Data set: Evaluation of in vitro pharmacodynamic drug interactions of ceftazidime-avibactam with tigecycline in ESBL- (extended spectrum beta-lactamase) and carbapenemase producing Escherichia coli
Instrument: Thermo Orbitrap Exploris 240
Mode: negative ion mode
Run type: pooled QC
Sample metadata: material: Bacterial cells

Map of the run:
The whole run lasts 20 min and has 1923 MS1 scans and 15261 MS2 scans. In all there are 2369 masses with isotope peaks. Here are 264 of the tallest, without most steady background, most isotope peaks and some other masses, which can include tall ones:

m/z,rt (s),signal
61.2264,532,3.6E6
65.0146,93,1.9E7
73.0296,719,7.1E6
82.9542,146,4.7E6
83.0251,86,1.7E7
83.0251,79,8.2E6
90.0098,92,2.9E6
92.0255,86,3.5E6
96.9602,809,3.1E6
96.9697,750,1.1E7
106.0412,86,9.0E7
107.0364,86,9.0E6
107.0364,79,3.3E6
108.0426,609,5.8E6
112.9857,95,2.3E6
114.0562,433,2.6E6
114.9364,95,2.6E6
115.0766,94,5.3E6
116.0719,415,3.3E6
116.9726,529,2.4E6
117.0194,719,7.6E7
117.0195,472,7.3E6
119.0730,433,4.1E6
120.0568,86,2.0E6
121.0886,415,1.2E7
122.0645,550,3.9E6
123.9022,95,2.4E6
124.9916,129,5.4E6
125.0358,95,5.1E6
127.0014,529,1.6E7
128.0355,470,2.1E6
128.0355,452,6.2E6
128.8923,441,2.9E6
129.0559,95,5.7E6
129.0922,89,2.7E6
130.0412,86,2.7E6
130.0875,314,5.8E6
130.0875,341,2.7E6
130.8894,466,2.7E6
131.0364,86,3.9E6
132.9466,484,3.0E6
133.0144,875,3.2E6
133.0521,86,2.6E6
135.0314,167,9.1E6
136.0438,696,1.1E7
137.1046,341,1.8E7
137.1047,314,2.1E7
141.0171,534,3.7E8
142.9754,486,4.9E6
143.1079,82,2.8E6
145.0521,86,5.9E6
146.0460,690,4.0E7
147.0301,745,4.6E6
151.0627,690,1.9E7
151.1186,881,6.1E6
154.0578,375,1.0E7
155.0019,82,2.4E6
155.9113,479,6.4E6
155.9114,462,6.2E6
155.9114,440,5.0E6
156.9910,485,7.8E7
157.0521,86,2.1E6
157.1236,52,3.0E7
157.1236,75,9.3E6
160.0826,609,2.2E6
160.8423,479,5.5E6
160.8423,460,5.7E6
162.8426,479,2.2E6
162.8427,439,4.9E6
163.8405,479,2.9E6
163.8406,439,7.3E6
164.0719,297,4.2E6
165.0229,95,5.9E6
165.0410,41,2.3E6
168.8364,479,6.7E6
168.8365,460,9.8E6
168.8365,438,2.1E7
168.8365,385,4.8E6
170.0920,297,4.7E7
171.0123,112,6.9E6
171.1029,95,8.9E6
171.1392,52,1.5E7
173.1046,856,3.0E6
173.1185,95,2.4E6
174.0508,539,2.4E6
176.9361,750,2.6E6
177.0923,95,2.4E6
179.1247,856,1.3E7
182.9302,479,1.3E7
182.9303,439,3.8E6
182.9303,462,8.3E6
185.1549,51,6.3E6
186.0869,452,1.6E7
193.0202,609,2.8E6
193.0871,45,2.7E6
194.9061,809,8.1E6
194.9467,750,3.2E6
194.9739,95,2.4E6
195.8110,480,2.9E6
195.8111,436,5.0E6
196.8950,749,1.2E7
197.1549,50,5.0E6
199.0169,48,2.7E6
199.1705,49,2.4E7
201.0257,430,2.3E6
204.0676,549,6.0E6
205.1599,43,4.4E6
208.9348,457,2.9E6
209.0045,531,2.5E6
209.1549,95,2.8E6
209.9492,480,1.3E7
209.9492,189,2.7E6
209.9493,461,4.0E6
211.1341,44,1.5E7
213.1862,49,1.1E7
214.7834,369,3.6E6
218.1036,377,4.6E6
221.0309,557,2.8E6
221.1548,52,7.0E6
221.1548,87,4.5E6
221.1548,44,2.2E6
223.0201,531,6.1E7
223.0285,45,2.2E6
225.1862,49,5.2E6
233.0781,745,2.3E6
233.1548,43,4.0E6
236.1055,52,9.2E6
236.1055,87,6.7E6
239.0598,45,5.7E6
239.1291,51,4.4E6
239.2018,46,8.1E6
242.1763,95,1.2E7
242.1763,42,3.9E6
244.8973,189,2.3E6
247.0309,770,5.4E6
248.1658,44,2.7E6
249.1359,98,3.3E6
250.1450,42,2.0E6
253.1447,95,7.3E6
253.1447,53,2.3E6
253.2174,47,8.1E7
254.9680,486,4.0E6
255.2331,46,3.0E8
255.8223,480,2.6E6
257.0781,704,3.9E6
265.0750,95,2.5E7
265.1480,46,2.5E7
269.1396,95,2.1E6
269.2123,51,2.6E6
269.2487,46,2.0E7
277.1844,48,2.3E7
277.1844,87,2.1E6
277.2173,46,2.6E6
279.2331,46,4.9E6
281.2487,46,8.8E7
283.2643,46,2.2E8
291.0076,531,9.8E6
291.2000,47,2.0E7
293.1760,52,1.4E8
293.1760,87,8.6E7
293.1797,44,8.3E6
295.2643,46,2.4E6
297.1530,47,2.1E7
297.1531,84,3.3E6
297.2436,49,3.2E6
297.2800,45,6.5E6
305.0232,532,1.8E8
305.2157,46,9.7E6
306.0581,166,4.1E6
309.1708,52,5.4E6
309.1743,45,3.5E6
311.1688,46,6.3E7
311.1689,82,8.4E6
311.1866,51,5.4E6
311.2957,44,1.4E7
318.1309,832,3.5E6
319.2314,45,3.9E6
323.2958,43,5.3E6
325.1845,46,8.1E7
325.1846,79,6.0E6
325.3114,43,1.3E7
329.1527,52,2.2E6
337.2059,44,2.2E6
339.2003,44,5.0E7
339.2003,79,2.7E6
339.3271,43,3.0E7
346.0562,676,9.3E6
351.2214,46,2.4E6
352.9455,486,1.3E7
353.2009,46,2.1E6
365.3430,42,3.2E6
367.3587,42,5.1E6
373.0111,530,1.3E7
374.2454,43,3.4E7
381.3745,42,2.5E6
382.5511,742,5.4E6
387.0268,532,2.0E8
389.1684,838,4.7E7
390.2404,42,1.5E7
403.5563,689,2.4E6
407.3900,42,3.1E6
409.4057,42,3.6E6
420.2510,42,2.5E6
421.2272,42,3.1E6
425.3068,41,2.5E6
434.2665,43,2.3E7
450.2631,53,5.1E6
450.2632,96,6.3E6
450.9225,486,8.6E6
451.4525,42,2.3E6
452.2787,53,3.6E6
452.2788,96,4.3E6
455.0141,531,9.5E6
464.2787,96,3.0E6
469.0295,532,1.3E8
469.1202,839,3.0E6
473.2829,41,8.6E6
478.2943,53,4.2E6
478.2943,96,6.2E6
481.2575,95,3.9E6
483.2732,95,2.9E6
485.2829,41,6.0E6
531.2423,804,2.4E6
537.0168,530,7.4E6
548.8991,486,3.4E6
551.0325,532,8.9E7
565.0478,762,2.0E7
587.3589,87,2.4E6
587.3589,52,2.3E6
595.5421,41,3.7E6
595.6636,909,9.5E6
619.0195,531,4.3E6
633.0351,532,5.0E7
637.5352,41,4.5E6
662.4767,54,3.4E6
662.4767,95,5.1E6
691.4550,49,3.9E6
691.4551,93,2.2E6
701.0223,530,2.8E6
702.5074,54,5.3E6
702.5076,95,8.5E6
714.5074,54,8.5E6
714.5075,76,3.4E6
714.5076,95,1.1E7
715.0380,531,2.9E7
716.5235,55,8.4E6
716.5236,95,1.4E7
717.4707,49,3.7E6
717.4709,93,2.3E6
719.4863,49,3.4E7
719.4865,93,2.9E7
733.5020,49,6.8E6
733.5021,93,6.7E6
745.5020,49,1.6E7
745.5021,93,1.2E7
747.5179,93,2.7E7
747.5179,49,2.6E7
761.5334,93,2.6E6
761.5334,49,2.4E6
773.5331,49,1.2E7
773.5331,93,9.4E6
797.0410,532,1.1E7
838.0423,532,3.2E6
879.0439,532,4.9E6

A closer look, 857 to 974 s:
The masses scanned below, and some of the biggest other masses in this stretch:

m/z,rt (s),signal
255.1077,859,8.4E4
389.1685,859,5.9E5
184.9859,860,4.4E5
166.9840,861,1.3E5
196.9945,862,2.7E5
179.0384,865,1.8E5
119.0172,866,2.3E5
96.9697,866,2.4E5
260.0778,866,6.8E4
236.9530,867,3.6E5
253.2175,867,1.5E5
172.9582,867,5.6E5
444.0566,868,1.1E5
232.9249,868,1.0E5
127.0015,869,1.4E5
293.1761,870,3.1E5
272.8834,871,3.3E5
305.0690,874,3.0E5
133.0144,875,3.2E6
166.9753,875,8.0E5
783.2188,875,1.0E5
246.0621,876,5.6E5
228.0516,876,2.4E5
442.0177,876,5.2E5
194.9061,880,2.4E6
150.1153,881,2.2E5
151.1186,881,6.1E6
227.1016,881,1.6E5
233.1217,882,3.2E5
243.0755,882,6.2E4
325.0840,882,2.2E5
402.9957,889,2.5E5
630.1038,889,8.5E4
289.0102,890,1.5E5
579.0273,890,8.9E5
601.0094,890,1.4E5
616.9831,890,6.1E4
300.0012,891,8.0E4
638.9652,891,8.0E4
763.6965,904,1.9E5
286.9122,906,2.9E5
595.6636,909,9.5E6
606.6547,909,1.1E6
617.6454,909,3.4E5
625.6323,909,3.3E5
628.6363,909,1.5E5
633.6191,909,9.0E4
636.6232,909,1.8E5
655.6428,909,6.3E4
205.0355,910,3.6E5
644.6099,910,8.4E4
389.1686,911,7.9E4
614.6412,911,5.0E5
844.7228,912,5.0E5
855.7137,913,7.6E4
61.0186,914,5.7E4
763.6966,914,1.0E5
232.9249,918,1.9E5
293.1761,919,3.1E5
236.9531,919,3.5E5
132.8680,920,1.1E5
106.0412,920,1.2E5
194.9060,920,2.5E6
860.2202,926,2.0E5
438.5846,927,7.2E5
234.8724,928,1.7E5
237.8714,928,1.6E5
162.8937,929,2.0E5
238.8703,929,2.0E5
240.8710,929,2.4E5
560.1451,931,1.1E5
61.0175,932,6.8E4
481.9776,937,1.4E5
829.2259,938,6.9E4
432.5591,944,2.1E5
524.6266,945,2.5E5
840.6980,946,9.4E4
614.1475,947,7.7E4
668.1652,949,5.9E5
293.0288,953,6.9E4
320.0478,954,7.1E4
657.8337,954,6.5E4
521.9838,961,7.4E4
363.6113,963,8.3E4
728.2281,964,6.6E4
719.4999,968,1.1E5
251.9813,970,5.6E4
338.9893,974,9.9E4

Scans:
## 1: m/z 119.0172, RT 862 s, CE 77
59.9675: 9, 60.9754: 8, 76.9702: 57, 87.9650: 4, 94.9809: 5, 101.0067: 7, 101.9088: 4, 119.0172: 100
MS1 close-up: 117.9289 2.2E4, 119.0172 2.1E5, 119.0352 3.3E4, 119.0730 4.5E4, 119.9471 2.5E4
Best ion formula, uncertain: C4H7O2S-.
Peaks: m/z 119.0172 C4H7O2S- precursor; m/z 101.0067 C4H5OS- (H2O lost); m/z 76.9702 CHO2S- (C3H6 lost); m/z 60.9754 CHOS- (C3H6O lost)

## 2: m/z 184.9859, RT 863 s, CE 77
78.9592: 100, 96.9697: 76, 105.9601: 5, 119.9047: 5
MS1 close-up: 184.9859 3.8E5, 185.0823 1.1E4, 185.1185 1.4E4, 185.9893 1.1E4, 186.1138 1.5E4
Ion C3H6O7P-, likely [M-H]- of C3H7O7P; structure open.
Peaks: m/z 96.9697 H2O4P- (C3H4O3 lost); m/z 78.9592 O3P-
Structure candidates for C3H7O7P [M-H]-, most likely first: 3-phosphoglyceric acid, O=C(O)C(O)COP(=O)(O)O 28%; 2-phosphoglyceric acid, O=C(O)C(CO)OP(=O)(O)O 20%; phosphono 2,3-dihydroxypropanoate, O=C(OP(=O)(O)O)C(O)CO 8%; none of these 44%

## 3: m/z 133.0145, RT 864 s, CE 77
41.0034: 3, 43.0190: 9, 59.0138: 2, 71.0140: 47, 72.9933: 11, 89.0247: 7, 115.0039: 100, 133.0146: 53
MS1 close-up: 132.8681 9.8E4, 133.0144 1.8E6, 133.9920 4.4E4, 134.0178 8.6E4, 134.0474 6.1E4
Neutral formula C4H6O5 ([M-H]-); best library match Malic acid, SMILES O=C(O)CC(O)C(=O)O.
Peaks: m/z 133.0146 C4H5O5- precursor; m/z 115.0039 C4H3O4- (H2O lost); m/z 89.0247 C3H5O3- (CO2 lost); m/z 72.9933 C2HO3- (C2H4O2 lost); m/z 71.0140 C3H3O2- (CH2O3 lost); m/z 59.0138 C2H3O2- acetate or sugar cross-ring ion; m/z 43.0190 C2H3O- (C2H2O4 lost); m/z 41.0034 C2HO- (C2H4O4 lost)

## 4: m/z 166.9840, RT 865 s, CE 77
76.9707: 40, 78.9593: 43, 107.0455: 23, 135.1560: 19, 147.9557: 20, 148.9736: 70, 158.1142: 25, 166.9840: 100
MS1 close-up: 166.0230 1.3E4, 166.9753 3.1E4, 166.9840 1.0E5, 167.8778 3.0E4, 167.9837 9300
The ion is C4H7O3S2-. A better scan would help confirm this.

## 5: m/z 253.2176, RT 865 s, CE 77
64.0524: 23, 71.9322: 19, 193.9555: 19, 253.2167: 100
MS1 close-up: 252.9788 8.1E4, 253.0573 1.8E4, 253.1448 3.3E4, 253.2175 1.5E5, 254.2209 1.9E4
The ion is C16H29O2-.

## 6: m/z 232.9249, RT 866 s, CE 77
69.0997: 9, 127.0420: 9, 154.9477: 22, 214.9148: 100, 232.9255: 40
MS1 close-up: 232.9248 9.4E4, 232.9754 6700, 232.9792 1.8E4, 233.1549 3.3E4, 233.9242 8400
Reads as inorganic or metal-containing ion.

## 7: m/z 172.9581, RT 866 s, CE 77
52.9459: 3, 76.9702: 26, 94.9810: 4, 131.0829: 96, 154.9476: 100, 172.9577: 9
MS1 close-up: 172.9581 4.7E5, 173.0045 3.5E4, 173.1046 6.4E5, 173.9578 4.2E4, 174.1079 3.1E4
The ion is C2H5O5S2-. A better scan would help confirm this. The spectrum may be mixed.
Peaks: m/z 172.9577 C2H5O5S2- precursor; m/z 154.9476 C2H3O4S2- (H2O lost); m/z 94.9810 CH3O3S- (CH2O2S lost); m/z 76.9702 CHO2S- (CH4O3S lost)

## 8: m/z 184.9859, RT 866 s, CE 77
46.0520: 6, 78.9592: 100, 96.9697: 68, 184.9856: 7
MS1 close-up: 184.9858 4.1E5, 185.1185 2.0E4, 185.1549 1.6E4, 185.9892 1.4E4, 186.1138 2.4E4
[M-H]- of C3H7O7P; a weak lead is 3-phosphoglyceric acid, O=C(O)C(O)COP(=O)(O)O or something close to it.
Peaks: m/z 184.9856 C3H6O7P- precursor; m/z 96.9697 H2O4P- (C3H4O3 lost); m/z 78.9592 O3P-
Structure candidates for C3H7O7P [M-H]-, most likely first: 3-phosphoglyceric acid, O=C(O)C(O)COP(=O)(O)O 41%; 2-phosphoglyceric acid, O=C(O)C(CO)OP(=O)(O)O 22%; (3-hydroperoxy-2-oxopropyl) dihydrogen phosphate, O=C(COO)COP(=O)(O)O 5%; phosphono 2,3-dihydroxypropanoate, O=C(OP(=O)(O)O)C(O)CO 4%; none of these 28%

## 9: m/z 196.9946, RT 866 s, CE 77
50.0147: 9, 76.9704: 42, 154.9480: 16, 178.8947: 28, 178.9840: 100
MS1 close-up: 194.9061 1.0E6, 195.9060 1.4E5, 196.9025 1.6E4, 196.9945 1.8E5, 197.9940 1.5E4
Reads as inorganic or metal-containing ion.

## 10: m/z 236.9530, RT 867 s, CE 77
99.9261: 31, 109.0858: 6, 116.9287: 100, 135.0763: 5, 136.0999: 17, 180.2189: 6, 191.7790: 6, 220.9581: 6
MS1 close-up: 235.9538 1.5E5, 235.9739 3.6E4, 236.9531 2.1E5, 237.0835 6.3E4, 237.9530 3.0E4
Reads as inorganic or metal-containing ion. A better scan would help confirm this.

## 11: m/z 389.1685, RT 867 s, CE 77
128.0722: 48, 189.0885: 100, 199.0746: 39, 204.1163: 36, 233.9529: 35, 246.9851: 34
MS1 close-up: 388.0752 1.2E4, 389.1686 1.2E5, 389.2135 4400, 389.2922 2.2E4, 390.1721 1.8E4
[M-H]- of C15H26N4O8; a weak lead is alanyl-gamma-glutamyl-meso-diaminopimelic acid, CC(N)C(=O)NC(CCC(=O)NC(CCCC(N)C(=O)O)C(=O)O)C(=O)O or something close to it.
Peaks: m/z 204.1163 C13H16O2-•; m/z 199.0746 C11H9N3O-•; m/z 189.0885 C7H13N2O4-; m/z 128.0722 C6H10NO2-

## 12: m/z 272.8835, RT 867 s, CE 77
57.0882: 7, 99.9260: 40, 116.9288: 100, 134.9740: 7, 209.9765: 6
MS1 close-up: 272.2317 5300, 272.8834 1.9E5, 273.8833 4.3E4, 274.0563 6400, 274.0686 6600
Reads as inorganic or metal-containing ion.

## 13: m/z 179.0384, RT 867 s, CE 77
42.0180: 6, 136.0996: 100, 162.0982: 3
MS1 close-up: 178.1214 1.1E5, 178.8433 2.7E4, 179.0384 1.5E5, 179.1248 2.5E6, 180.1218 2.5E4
Best ion formula, uncertain: C6H11O4S-. This ion alone may not settle the call. Much of the strong signal is not assigned to this ion. The spectrum may be mixed.

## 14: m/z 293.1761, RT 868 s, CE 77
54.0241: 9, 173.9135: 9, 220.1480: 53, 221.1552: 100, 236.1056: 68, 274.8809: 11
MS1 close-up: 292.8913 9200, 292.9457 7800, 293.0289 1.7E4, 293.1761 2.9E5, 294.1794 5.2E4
Tentative formulas, best first: C17H25O4-, score 0.90.

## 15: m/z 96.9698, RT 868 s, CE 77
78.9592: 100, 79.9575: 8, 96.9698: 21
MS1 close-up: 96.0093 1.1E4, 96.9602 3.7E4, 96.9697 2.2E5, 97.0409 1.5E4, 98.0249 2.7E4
Best ion formula, uncertain: CH2ClO3-. A better scan would help confirm this.
Peaks: m/z 96.9698 CH2ClO3- precursor; m/z 78.9592 CClO2- (H2O lost)
Structure candidates for CH3ClO3 [M-H]-, most likely first: chloromethanetriol, OC(O)(O)Cl 21%; none of these 79%

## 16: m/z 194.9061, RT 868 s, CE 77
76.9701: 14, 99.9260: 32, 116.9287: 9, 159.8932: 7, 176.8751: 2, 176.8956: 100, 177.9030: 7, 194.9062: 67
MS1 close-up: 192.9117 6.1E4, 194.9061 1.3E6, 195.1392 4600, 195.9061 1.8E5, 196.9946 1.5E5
Reads as inorganic or metal-containing ion.

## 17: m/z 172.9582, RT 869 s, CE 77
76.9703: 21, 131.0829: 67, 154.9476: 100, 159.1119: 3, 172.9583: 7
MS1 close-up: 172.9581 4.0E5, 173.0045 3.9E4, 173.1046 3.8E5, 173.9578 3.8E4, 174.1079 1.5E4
The ion is C2H5O5S2-. A better scan would help confirm this. The spectrum may be mixed.
Peaks: m/z 172.9583 C2H5O5S2- precursor; m/z 154.9476 C2H3O4S2- (H2O lost); m/z 76.9703 CHO2S- (CH4O3S lost)

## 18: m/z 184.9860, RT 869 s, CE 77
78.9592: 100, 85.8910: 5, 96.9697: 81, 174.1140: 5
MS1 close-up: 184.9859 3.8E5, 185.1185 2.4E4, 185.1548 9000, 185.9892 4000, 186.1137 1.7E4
[M-H]- of C3H7O7P; a weak lead is 2-phosphoglyceric acid, O=C(O)C(CO)OP(=O)(O)O or something close to it.
Peaks: m/z 96.9697 H2O4P- (C3H4O3 lost); m/z 78.9592 O3P-

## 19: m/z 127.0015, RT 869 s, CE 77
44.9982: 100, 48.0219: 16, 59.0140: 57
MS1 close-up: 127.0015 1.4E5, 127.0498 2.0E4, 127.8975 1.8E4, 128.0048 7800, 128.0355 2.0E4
Probably not a sample metabolite as such: salt cluster ion, C3H4O4Na-. A better scan would help confirm this.

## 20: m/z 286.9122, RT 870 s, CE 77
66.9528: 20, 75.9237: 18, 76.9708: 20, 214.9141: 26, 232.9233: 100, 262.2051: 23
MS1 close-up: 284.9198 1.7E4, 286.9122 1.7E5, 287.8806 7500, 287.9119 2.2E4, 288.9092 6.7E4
Reads as inorganic or metal-containing ion.

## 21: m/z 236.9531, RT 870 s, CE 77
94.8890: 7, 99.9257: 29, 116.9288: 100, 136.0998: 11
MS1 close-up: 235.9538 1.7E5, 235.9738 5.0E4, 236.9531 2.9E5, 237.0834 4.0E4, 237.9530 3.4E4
Reads as inorganic or metal-containing ion. A better scan would help confirm this.

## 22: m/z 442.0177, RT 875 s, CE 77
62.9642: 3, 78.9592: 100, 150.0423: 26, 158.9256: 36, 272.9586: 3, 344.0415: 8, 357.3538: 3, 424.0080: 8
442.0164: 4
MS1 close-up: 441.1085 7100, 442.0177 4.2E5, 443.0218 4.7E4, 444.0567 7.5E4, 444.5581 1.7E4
[M-H]- of Guanosine diphosphate (C10H15N5O11P2); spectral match. Nc1nc(=O)c2ncn(C3OC(COP(=O)(O)OP(=O)(O)O)C(O)C3O)c2[nH]1.
Peaks: m/z 442.0164 C10H14N5O11P2- precursor; m/z 424.0080 C10H12N5O10P2- (H2O lost); m/z 344.0415 C10H11N5O7P- (*P(=O)(O)OCC1OC(n2cnc3c(=O)nc(N)[nH]c32)C(O)C1O); m/z 150.0423 C5H4N5O- (*n1cnc2c(=O)nc(N)[nH]c21); m/z 78.9592 O3P- metaphosphate

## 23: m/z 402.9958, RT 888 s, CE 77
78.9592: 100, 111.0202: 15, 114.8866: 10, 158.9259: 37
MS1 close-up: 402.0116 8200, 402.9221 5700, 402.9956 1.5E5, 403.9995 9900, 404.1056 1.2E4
[M-H]- of C9H14N2O12P2: Uridine 5'-diphosphate, O=c1ccn(C2OC(COP(=O)(O)OP(=O)(O)O)C(O)C2O)c(=O)[nH]1, or an isomer much like it. Likely class: Pyrimidine nucleotides.
Peaks: m/z 111.0202 C4H3N2O2-; m/z 78.9592 O3P-
Structure candidates for C9H14N2O12P2 [M-H]-, most likely first: Uridine 5'-diphosphate, O=c1ccn(C2OC(COP(=O)(O)OP(=O)(O)O)C(O)C2O)c(=O)[nH]1 44%; none of these 56%

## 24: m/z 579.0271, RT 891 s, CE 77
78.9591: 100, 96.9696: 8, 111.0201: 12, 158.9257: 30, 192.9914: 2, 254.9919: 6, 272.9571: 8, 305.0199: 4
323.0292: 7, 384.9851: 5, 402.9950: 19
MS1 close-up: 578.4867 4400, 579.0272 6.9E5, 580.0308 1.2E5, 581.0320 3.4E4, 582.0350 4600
Level 2: Uridine 5'-diphosphoglucuronic acid | C15H22N2O18P2 | [M-H]- | O=C(O)C1OC(OP(=O)(O)OP(=O)(O)OCC2OC(n3ccc(O)nc3=O)C(O)C2O)C(O)C(O)C1O Regioisomers cannot be ruled out by MS2.
Peaks: m/z 402.9950 C9H13N2O12P2-; m/z 323.0292 C9H12N2O9P-; m/z 305.0199 C7H15O9P2-; m/z 272.9571 C5H7O9P2-; m/z 254.9919 C6H8O9P-; m/z 192.9914 C5H6O6P-; m/z 111.0201 C4H3N2O2-; m/z 96.9696 H2O4P-; m/z 78.9591 O3P-

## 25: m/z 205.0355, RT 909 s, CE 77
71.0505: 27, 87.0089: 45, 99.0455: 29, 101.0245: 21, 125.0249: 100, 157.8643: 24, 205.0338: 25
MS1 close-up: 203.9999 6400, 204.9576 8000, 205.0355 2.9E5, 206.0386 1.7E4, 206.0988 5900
[M-H]- of 2-methylcitrate (C7H10O7); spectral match. CC(C(=O)O)C(O)(CC(=O)O)C(=O)O.
Peaks: m/z 205.0338 C7H9O7- precursor; m/z 125.0249 C6H5O3- (CH4O4 lost); m/z 101.0245 C4H5O3-; m/z 99.0455 C5H7O2-; m/z 87.0089 C3H3O3-; m/z 71.0505 C4H7O-

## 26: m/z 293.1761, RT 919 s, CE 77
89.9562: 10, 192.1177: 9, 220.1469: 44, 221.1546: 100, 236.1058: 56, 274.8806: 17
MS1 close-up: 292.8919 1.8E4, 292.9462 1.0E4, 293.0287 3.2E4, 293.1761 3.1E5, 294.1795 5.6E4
Tentative formulas, best first: C17H25O4-, score 0.88. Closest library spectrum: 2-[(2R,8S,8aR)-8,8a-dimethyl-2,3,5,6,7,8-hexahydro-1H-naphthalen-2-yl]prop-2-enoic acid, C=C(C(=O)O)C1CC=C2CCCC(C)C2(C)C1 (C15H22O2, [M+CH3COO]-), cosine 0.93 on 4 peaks; too weak to name it.

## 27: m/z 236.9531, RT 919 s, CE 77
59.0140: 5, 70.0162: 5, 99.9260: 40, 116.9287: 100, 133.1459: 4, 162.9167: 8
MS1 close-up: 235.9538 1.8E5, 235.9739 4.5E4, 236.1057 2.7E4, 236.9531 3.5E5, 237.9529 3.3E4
Reads as metal adduct ion.

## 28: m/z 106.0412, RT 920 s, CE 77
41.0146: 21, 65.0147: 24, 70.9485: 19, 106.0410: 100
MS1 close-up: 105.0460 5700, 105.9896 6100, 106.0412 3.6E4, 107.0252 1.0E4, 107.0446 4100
Ion C5H4N3-, likely [M-H]- of C5H5N3; structure open.
Peaks: m/z 106.0410 C5H4N3- precursor; m/z 65.0147 C3HN2- (C2H3N lost)

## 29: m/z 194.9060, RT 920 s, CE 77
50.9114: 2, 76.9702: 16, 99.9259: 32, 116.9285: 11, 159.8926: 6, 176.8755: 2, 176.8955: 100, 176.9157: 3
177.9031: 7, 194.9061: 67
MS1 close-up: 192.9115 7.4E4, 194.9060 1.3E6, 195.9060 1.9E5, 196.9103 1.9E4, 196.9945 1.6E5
Reads as inorganic or metal-containing ion.

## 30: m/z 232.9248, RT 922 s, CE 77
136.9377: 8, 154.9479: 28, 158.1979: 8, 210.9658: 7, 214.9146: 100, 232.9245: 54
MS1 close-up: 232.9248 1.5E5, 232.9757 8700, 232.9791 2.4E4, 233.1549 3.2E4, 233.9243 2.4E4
Reads as inorganic or metal-containing ion.

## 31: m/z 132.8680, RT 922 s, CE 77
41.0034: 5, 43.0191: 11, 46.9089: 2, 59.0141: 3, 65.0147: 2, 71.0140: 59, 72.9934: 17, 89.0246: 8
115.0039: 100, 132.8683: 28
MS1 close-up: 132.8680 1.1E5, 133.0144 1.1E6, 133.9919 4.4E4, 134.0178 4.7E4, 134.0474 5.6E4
No annotation. The spectrum may be mixed.

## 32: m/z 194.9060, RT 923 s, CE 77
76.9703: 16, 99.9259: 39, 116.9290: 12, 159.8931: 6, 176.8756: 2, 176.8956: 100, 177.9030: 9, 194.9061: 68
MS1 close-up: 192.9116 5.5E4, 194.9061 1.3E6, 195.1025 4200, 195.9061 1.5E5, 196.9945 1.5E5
Reads as inorganic or metal-containing ion.

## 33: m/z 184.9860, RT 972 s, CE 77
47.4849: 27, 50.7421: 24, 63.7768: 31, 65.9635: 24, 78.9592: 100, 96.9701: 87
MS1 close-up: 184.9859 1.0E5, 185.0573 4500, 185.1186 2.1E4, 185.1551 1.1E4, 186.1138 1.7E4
[M-H]- of C3H7O7P; a weak lead is 3-phosphoglyceric acid, O=C(O)C(O)COP(=O)(O)O or something close to it.
Peaks: m/z 96.9701 H2O4P- (C3H4O3 lost); m/z 78.9592 O3P-
Structure candidates for C3H7O7P [M-H]-, most likely first: 3-phosphoglyceric acid, O=C(O)C(O)COP(=O)(O)O 41%; 2-phosphoglyceric acid, O=C(O)C(CO)OP(=O)(O)O 25%; (3-hydroperoxy-2-oxopropyl) dihydrogen phosphate, O=C(COO)COP(=O)(O)O 7%; none of these 27%

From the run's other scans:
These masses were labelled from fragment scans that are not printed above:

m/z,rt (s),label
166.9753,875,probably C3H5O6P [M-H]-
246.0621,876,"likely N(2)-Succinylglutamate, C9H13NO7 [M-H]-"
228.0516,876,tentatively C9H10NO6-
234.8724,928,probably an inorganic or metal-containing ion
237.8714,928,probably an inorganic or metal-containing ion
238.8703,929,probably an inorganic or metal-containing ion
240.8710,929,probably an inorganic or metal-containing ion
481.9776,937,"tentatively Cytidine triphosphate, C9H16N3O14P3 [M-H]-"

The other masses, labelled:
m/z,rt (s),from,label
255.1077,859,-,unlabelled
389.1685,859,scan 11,"tentatively alanyl-gamma-glutamyl-meso-diaminopimelic acid or an isomer, C15H26N4O8 [M-H]-"
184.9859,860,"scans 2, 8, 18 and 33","tentatively 3-phosphoglyceric acid or an isomer, C3H7O7P [M-H]-"
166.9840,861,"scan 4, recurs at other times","probably C4H7O3S2- (perhaps background, or a peak's tail)"
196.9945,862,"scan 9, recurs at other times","probably an inorganic or metal-containing ion (perhaps background, or a peak's tail)"
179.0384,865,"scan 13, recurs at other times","tentatively C6H11O4S- (the spectrum may be mixed) (perhaps background, or a peak's tail)"
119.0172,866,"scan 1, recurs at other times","tentatively C4H7O2S- (perhaps background, or a peak's tail)"
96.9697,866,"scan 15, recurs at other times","tentatively CH2ClO3- (perhaps background, or a peak's tail)"
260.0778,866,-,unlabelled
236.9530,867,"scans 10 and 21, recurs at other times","probably an inorganic or metal-containing ion (perhaps background, or a peak's tail)"
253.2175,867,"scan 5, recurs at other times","probably C16H29O2- (perhaps background, or a peak's tail)"
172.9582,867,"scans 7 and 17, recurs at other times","probably C2H5O5S2- (the spectrum may be mixed) (perhaps background, or a peak's tail)"
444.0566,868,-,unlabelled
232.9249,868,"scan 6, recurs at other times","probably an inorganic or metal-containing ion (perhaps background, or a peak's tail)"
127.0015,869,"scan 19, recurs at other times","probably a salt cluster ion (perhaps background, or a peak's tail)"
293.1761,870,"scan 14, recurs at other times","unlabelled (perhaps background, or a peak's tail)"
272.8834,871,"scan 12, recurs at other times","probably an inorganic or metal-containing ion (perhaps background, or a peak's tail)"
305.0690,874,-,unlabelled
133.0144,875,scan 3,"putatively Malic acid, C4H6O5 [M-H]-"
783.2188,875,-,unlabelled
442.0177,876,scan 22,"putatively Guanosine diphosphate, C10H15N5O11P2 [M-H]-"
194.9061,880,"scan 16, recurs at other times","probably an inorganic or metal-containing ion (perhaps background, or a peak's tail)"
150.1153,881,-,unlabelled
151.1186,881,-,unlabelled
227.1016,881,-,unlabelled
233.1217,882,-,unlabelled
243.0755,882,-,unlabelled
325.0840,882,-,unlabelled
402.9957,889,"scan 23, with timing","Uridine 5'-diphosphate or an isomer, C9H14N2O12P2 [M-H]-, though it may just be an in-source fragment of the molecule that gives 579.0273 (putatively Uridine 5'-diphosphoglucuronic acid or an isomer)"
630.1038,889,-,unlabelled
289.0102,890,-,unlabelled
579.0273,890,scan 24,"putatively Uridine 5'-diphosphoglucuronic acid or an isomer, C15H22N2O18P2 [M-H]-"
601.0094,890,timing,probably [M+Na-2H]- of the molecule that gives 579.0273 (putatively Uridine 5'-diphosphoglucuronic acid or an isomer)
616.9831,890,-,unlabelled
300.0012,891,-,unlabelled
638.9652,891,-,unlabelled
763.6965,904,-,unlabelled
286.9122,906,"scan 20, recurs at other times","probably an inorganic or metal-containing ion (perhaps background, or a peak's tail)"
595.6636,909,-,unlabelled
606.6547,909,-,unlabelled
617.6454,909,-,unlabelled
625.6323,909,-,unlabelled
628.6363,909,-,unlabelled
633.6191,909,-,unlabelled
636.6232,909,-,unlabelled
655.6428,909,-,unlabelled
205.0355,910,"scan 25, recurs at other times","putatively 2-methylcitrate, C7H10O7 [M-H]- (perhaps background, or a peak's tail)"
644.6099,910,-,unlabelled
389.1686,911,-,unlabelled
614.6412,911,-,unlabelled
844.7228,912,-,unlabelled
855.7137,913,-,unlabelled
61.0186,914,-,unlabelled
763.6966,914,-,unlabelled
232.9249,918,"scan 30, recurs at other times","probably an inorganic or metal-containing ion (perhaps background, or a peak's tail)"
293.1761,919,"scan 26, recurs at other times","unlabelled (perhaps background, or a peak's tail)"
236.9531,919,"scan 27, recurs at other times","probably a metal adduct ion (perhaps background, or a peak's tail)"
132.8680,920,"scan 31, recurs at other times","unlabelled (perhaps background, or a peak's tail)"
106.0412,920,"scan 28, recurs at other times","probably C5H5N3 [M-H]- (perhaps background, or a peak's tail)"
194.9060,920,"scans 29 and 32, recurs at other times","probably an inorganic or metal-containing ion (perhaps background, or a peak's tail)"
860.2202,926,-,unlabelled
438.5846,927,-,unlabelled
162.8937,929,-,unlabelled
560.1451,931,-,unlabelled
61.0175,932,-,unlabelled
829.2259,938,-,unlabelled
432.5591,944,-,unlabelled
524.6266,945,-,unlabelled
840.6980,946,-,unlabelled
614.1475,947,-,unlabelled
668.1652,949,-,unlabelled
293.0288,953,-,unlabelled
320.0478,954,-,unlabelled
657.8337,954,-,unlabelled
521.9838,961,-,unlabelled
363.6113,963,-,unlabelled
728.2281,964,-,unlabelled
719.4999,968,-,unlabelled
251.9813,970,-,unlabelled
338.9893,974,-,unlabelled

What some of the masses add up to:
- At 890 s, 2 masses probably come from one molecule, putatively Uridine 5'-diphosphoglucuronic acid or an isomer (C15H22N2O18P2): 579.0273 [M-H]- and 601.0094 [M+Na-2H]-.